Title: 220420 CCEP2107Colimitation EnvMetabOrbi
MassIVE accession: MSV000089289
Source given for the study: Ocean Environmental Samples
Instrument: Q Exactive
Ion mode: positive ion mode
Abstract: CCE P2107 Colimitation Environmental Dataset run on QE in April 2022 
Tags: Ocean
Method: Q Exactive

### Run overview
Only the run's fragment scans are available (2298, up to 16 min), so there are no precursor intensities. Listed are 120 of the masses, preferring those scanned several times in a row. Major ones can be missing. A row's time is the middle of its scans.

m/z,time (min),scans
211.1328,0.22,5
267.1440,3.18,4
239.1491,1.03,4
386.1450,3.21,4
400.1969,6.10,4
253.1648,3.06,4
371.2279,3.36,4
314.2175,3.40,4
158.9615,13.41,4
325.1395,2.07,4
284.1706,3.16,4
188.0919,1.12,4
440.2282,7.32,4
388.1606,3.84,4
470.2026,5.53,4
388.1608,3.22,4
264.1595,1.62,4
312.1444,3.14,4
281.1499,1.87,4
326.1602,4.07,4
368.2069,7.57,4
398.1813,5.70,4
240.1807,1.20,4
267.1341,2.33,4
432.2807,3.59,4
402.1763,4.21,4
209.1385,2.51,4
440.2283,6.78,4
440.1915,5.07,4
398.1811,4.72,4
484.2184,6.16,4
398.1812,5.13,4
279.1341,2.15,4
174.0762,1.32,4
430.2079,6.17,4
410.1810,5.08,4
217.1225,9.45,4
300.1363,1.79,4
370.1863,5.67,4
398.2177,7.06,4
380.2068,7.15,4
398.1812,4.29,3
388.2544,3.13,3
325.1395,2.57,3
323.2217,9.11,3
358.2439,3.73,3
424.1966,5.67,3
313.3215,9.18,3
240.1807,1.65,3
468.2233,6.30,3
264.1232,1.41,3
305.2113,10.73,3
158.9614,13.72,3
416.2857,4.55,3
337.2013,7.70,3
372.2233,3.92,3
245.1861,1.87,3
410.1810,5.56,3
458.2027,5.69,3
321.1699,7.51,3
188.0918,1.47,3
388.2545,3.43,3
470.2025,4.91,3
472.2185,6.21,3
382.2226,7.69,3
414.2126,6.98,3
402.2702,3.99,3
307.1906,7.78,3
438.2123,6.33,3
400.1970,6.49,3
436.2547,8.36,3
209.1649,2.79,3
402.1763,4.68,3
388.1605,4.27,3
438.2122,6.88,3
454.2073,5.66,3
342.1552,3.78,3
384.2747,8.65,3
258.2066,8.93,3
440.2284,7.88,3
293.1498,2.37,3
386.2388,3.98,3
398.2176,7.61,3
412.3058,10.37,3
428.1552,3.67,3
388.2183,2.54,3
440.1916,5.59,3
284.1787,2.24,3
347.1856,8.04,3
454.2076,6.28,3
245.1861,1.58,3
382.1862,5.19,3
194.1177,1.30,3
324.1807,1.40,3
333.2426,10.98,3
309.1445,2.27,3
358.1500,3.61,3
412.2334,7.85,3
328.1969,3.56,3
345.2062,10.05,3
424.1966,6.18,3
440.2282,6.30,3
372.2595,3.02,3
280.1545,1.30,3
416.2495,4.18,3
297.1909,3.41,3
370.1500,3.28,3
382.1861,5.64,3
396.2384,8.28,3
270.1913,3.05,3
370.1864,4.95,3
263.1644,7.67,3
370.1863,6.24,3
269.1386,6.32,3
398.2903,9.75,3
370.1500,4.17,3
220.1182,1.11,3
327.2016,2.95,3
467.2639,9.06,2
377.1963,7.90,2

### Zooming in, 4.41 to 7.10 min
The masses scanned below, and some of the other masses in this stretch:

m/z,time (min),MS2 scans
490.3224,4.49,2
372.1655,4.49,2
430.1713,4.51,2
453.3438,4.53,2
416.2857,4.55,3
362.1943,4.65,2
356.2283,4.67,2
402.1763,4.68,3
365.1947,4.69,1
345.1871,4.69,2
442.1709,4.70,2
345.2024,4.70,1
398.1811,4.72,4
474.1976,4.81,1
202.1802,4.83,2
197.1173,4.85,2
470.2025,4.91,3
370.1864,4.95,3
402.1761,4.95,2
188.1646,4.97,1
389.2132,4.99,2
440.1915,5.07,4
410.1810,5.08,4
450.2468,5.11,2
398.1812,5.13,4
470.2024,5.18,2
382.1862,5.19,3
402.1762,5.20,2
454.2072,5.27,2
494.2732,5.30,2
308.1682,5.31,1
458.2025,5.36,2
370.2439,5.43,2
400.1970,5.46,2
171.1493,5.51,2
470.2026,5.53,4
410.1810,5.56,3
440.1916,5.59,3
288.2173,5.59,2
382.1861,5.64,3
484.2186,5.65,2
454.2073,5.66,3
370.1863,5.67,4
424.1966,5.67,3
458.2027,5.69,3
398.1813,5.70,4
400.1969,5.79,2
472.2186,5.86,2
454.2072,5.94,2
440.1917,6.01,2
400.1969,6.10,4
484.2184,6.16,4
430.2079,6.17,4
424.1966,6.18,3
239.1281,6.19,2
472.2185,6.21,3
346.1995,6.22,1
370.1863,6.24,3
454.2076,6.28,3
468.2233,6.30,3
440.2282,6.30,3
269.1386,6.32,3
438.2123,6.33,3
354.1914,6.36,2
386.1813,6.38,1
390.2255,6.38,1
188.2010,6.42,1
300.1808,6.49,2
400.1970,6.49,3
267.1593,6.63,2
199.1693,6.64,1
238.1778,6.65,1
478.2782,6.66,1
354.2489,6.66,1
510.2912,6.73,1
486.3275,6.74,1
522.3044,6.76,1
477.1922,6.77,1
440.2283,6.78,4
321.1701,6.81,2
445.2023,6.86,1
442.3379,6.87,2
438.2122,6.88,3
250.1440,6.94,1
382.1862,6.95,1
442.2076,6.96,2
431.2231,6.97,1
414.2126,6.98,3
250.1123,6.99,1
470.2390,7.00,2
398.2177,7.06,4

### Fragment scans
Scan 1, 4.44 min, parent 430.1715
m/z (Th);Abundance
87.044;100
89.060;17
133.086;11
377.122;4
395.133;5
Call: Peaks explained: 89.060 C4H9O2+, 87.044 C4H7O2+. Ion C19H28NO10+, likely [M+NH4]+ of C19H24O10; structure open.

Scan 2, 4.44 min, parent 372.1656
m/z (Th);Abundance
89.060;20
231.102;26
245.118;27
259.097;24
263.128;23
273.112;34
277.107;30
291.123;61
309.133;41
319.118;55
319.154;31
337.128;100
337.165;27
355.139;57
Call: Fragments: 355.139 C17H23O8+, 337.128 C17H21O7+, 319.118 C17H19O6+, 291.123 C16H19O5+. Ion C17H26NO8+, likely [M+NH4]+ of C17H22O8; structure open.

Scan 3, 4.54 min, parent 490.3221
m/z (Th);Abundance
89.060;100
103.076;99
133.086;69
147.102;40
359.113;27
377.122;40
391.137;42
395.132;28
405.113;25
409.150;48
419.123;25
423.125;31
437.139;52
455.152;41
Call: Assigned product ions: 147.102 C7H15O3+, 133.086 C6H13O3+, 103.076 C5H11O2+, 89.060 C4H9O2+. Ion C21H48NO11+, likely [M+NH4]+ of C21H44O11; structure open.
Candidates for C21H44O11 [M+NH4]+, with the chance of each: COCCOCCOCCOCCOCCOCCOCCOCCOCCOCCO: 0.18; other: 0.82

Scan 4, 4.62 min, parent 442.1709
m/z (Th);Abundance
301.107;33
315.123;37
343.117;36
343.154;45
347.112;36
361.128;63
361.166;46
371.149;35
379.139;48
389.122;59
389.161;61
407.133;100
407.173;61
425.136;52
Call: Fragment formulas: 407.133 C20H23O9+, 379.139 C19H23O8+, 361.128 C19H21O7+, 347.112 C18H19O7+, 343.117 C19H19O6+, 315.123 C18H19O5+. Ion C20H28NO10+, likely [M+NH4]+ of C20H24O10; structure open.

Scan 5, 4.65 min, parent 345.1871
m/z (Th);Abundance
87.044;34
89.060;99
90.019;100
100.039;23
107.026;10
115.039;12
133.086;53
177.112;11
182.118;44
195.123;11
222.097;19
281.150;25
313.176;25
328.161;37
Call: Fragment formulas: 133.086 C6H13O3+, 90.019 C2H4NO3+, 89.060 C4H9O2+. Ion C12H29N2O9+, likely [M+NH4]+ of C12H25NO9; structure open.
Candidates for C12H25NO9 [M+NH4]+, with the chance of each: O=[N+]([O-])OCCOCCOCCOCCOCCOCCO (in silico): 0.12; other: 0.88

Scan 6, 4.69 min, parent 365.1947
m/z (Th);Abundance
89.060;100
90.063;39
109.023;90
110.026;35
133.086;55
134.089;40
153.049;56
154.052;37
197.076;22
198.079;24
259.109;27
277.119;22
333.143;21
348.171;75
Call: Low-mass fragments fit 133.086 C6H13O3+, 89.060 C4H9O2+.

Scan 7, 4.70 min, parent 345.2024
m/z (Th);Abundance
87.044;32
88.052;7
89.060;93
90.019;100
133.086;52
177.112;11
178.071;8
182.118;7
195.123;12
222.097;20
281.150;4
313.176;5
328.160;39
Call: Assigned ions: 90.019 C2H4NO3+, 89.060 C4H9O2+. Best ion formula, uncertain: C16H29N2O6+.

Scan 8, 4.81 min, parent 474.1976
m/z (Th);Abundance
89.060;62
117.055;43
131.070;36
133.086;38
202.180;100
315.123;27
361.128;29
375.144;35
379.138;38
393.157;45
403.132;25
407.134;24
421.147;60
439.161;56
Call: Fragments: 439.161 C21H27O10+, 202.180 C11H24NO2+, 117.055 C5H9O3+, 89.060 C4H9O2+. Ion formula C21H32NO11+; adduct and structure open.

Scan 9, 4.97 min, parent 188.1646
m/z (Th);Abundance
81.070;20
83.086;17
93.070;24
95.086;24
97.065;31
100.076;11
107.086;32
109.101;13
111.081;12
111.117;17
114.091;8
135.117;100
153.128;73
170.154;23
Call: Assigned ions: 153.128 C10H17O+, 135.117 C10H15+. Ion formula C10H22NO2+; adduct and structure open.

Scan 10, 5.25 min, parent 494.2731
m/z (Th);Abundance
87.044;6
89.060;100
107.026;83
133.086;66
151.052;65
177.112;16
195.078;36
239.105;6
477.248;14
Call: Assigned product ions: 133.086 C6H13O3+, 107.026 C4H8ClO+, 89.060 C4H9O2+. [M+NH4]+ of C20H41ClO10; best candidate, uncertain: OCCOCCOCCOCCOCCOCCOCCOCCOCCOCCCl. Class: Organooxygen compounds.
Candidates for C20H41ClO10 [M+NH4]+, with the chance of each: OCCOCCOCCOCCOCCOCCOCCOCCOCCOCCCl: 0.67; other: 0.33

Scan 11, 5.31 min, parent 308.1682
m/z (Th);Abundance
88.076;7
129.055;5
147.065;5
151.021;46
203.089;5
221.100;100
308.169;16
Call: Fragment formulas: 221.100 C13H17OS+, 203.089 C13H15S+, 151.021 C8H7OS+, 88.076 C4H10NO+. Ion formula C17H26NO2S+; adduct and structure open.

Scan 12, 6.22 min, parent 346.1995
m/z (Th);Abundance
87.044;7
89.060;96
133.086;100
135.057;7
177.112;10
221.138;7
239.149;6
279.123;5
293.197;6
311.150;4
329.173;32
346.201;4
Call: Best ion formula, uncertain: C18H29NNaO4+. This ion alone may not settle the call.

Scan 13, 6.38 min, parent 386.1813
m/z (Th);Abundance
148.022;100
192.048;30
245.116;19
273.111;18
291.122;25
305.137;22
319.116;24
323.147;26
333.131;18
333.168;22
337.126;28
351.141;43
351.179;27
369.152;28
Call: Ion formula C18H28NO8+; adduct and structure open. A better scan would help confirm this.

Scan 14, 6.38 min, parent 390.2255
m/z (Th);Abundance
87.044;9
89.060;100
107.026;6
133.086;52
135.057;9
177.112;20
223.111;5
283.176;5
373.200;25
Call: Losses from the precursor: NH3 to 373.200. Low-mass fragments fit 133.086 C6H13O3+, 89.060 C4H9O2+, 87.044 C4H7O2+.

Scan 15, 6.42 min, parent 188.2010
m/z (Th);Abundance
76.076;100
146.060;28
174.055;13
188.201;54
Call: Ion C11H26NO+, likely [M+H]+ of C11H25NO; structure open.
Candidates for C11H25NO [M+H]+, with the chance of each: 3-(octan-3-ylamino)propan-1-ol, CCCCCC(CC)NCCCO: 0.12; CCCCC(CC)COCCCN: 0.04; other: 0.84

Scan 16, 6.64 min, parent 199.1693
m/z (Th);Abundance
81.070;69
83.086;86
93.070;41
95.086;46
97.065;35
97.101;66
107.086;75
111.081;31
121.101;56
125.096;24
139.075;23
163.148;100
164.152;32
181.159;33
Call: Fragments: 163.148 C12H19+, 107.086 C8H11+, 83.086 C6H11+, 81.070 C6H9+. [M+H]+ of C12H22O2; best candidate, uncertain: 5-Dodecanolide, CCCCCCCC1CCCC(=O)O1. Class: Lactones.
Candidates for C12H22O2 [M+H]+, with the chance of each: 5-Dodecanolide, CCCCCCCC1CCCC(=O)O1: 0.69; gamma-Dodecalactone, CCCCCCCCC1CCC(=O)O1: 0.05; 7-Hexyloxepan-2-one, CCCCCCC1CCCCC(=O)O1: 0.05; other: 0.21

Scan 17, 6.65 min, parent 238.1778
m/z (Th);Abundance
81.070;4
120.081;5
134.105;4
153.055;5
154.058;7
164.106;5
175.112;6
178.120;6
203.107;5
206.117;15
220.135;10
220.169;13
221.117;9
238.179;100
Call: Ion formula C12H25NNaO2+; adduct and structure open. This ion alone may not settle the call.

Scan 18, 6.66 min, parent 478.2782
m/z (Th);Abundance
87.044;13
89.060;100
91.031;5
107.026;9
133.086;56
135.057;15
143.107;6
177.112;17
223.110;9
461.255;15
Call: Low-mass fragments fit 143.107 C8H15O2+, 133.086 C6H13O3+, 89.060 C4H9O2+, 87.044 C4H7O2+.

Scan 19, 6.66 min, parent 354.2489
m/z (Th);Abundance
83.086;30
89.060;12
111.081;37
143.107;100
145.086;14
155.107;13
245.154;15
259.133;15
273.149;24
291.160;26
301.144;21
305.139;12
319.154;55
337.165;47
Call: Fragments: 145.086 C7H13O3+, 143.107 C8H15O2+, 111.081 C7H11O+, 83.086 C6H11+. Ion C16H36NO7+, likely [M+NH4]+ of C16H32O7; structure open. Some main peaks are unassigned, so the spectrum may be mixed.

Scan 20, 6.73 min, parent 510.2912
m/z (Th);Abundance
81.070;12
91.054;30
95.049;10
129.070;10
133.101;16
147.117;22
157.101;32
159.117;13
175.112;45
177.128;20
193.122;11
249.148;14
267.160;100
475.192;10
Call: Peaks explained: 267.160 C15H23O4+, 175.112 C12H15O+. Best ion formula, uncertain: C23H44NO11+.

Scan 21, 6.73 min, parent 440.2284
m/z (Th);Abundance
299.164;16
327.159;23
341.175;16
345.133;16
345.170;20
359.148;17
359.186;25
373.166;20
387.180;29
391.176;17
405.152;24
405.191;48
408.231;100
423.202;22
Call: Assigned ions: 405.191 C22H29O7+, 387.180 C22H27O6+, 359.186 C21H27O5+, 327.159 C20H23O4+. Ion C22H34NO8+, likely [M+NH4]+ of C22H30O8; structure open.

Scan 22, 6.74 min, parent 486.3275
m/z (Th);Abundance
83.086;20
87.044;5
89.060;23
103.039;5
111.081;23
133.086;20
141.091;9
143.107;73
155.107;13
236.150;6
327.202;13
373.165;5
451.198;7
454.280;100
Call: Ion C22H48NO10+, likely [M+NH4]+ of C22H44O10; structure open. A better scan would help confirm this.

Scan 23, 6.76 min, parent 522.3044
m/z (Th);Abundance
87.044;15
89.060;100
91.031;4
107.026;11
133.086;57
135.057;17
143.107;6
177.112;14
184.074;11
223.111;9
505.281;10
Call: Low-mass fragments fit 143.107 C8H15O2+, 133.086 C6H13O3+, 89.060 C4H9O2+, 87.044 C4H7O2+.

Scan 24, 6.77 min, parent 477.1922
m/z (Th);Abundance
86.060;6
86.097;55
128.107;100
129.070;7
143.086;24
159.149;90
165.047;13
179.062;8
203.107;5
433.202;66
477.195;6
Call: Losses from the precursor: CO2 to 433.202. Low-mass fragments fit 159.149 C8H19N2O+, 143.086 C11H11+, 129.070 C10H9+, 128.107 C7H14NO+, 86.097 C5H12N+.

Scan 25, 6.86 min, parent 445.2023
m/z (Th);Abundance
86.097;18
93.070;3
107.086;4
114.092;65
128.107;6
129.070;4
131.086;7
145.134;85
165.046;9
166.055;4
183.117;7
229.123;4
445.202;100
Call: Low-mass fragments fit 145.134 C7H17N2O+, 131.086 C10H11+, 128.107 C7H14NO+, 114.092 C6H12NO+, 86.097 C5H12N+.

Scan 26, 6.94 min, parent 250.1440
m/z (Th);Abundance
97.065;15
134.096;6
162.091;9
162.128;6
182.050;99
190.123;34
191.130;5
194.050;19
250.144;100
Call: Fragment formulas: 190.123 C12H16NO+, 162.091 C10H12NO+, 97.065 C6H9O+. Ion formula C14H20NO3+; adduct and structure open.

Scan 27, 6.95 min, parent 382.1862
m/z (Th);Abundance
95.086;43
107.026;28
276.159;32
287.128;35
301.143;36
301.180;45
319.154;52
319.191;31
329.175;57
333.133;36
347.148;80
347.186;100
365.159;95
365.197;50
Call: Fragments: 365.159 C19H25O7+, 347.148 C19H23O6+, 333.133 C18H21O6+, 319.154 C18H23O5+, 301.143 C18H21O4+, 95.086 C7H11+. Ion formula C19H28NO7+; adduct and structure open.

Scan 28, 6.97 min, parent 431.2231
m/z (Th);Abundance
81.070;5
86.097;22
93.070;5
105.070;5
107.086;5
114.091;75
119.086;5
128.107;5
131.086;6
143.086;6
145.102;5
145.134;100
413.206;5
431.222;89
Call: Low-mass fragments fit 145.134 C7H17N2O+, 143.086 C11H11+, 131.086 C10H11+, 114.091 C6H12NO+, 86.097 C5H12N+.

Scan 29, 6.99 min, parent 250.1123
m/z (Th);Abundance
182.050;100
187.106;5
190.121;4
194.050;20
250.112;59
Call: Fragment formulas: 194.050 C7H8N5S+, 182.050 C6H8N5S+. [M+H]+ of C11H15N5S; best candidate, uncertain: N-(3-methylbut-2-enyl)-2-methylsulfanyl-7H-purin-6-amine, CSc1nc(NCC=C(C)C)c2[nH]cnc2n1.
Candidates for C11H15N5S [M+H]+, with the chance of each: N-(3-methylbut-2-enyl)-2-methylsulfanyl-7H-purin-6-amine, CSc1nc(NCC=C(C)C)c2[nH]cnc2n1: 0.59; other: 0.41

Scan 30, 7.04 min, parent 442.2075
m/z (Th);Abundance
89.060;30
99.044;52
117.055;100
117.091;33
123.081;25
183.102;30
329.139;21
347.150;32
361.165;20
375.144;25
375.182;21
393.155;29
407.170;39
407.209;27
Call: Peaks explained: 407.170 C21H27O8+, 117.055 C5H9O3+, 99.044 C5H7O2+. Best ion formula, uncertain: C21H32NO9+.

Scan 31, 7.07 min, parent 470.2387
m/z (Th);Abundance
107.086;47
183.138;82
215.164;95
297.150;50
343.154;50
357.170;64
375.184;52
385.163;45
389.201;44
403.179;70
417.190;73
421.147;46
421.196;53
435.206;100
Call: Assigned ions: 357.170 C21H25O5+, 343.154 C20H23O5+, 215.164 C12H23O3+, 183.138 C11H19O2+, 107.086 C8H11+. Ion C23H36NO9+, likely [M+NH4]+ of C23H32O9; structure open.

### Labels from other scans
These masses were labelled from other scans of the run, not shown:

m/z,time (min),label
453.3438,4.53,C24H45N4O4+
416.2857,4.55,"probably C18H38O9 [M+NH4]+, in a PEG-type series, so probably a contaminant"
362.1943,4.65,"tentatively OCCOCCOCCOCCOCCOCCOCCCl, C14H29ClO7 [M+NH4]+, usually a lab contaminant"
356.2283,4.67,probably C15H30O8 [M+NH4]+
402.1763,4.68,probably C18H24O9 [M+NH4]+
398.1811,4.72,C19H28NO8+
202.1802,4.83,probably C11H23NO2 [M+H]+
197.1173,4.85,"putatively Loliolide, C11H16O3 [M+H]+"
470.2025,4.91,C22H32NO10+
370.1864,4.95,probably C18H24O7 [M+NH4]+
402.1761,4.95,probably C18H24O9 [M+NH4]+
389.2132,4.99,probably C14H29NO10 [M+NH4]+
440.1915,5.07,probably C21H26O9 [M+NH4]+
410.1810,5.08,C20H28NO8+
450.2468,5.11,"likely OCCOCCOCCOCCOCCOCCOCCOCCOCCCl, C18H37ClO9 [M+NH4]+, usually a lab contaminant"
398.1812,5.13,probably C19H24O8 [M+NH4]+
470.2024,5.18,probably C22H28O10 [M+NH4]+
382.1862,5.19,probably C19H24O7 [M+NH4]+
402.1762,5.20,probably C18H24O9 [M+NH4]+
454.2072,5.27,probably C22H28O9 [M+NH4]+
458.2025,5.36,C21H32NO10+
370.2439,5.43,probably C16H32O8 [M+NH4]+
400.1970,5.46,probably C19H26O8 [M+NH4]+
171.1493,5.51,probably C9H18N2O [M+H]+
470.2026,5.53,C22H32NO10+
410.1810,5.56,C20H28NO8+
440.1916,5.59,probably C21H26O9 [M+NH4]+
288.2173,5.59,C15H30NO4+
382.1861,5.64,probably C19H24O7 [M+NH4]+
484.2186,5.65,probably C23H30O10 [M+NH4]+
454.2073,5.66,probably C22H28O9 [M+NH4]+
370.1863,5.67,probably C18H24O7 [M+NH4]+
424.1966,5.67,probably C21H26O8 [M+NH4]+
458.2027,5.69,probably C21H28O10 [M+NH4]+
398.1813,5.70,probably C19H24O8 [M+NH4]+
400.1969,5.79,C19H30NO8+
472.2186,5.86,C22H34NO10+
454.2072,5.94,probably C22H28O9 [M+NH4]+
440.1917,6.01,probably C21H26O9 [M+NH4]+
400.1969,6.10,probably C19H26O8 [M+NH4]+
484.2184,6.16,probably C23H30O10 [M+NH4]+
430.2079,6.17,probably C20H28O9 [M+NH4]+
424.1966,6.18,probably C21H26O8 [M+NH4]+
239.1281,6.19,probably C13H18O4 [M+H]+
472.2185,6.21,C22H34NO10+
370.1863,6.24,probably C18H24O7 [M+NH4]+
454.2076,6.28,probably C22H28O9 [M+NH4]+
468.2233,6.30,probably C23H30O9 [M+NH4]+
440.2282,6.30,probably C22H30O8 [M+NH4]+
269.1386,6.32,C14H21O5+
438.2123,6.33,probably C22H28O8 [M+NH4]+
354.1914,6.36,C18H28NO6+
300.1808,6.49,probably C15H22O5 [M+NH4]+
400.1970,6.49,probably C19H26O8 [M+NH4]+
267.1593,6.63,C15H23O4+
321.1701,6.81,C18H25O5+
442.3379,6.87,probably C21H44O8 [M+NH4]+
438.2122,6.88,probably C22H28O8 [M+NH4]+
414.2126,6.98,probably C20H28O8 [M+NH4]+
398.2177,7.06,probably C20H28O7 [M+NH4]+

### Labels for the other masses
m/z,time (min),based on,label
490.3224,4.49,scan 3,"probably C21H44O11 [M+NH4]+, in a PEG-type series, so probably a contaminant"
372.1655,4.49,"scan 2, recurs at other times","probably C17H22O8 [M+NH4]+ (perhaps background, or a peak's tail)"
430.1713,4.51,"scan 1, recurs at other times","probably C19H24O10 [M+NH4]+ (perhaps background, or a peak's tail)"
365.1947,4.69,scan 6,unassigned
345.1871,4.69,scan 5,probably C12H25NO9 [M+NH4]+
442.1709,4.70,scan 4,probably C20H24O10 [M+NH4]+
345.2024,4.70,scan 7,tentatively C16H29N2O6+
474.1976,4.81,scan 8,C21H32NO11+
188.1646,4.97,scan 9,C10H22NO2+
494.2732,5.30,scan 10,"tentatively OCCOCCOCCOCCOCCOCCOCCOCCOCCOCCCl, C20H41ClO10 [M+NH4]+, usually a lab contaminant"
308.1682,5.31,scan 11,C17H26NO2S+
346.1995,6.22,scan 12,"tentatively C18H29NNaO4+, in a PEG-type series, so probably a contaminant"
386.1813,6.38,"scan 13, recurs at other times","probably C18H28NO8+ (perhaps background, or a peak's tail)"
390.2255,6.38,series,"probably a PEG-type polymer or detergent, in a series with steps of C2H4O"
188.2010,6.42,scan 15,probably C11H25NO [M+H]+
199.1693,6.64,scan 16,"tentatively 5-Dodecanolide, C12H22O2 [M+H]+"
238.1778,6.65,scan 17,probably C12H25NNaO2+
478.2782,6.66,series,"probably a PEG-type polymer or detergent, in a series with steps of C2H4O"
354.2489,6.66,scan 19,"probably C16H32O7 [M+NH4]+ (the spectrum may be mixed), in a PEG-type series, so probably a contaminant"
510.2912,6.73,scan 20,tentatively C23H44NO11+
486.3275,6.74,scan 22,"probably C22H44O10 [M+NH4]+, in a PEG-type series, so probably a contaminant"
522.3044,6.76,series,"probably a PEG-type polymer or detergent, in a series with steps of C2H4O"
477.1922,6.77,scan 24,unassigned
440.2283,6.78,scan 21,probably C22H30O8 [M+NH4]+
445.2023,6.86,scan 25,unassigned
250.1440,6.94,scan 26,probably C14H20NO3+
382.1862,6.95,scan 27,C19H28NO7+
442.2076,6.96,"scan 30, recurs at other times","tentatively C21H32NO9+ (perhaps background, or a peak's tail)"
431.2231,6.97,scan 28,unassigned
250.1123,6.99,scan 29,"tentatively N-(3-methylbut-2-enyl)-2-methylsulfanyl-7H-purin-6-amine, C11H15N5S [M+H]+"
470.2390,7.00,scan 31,probably C23H32O9 [M+NH4]+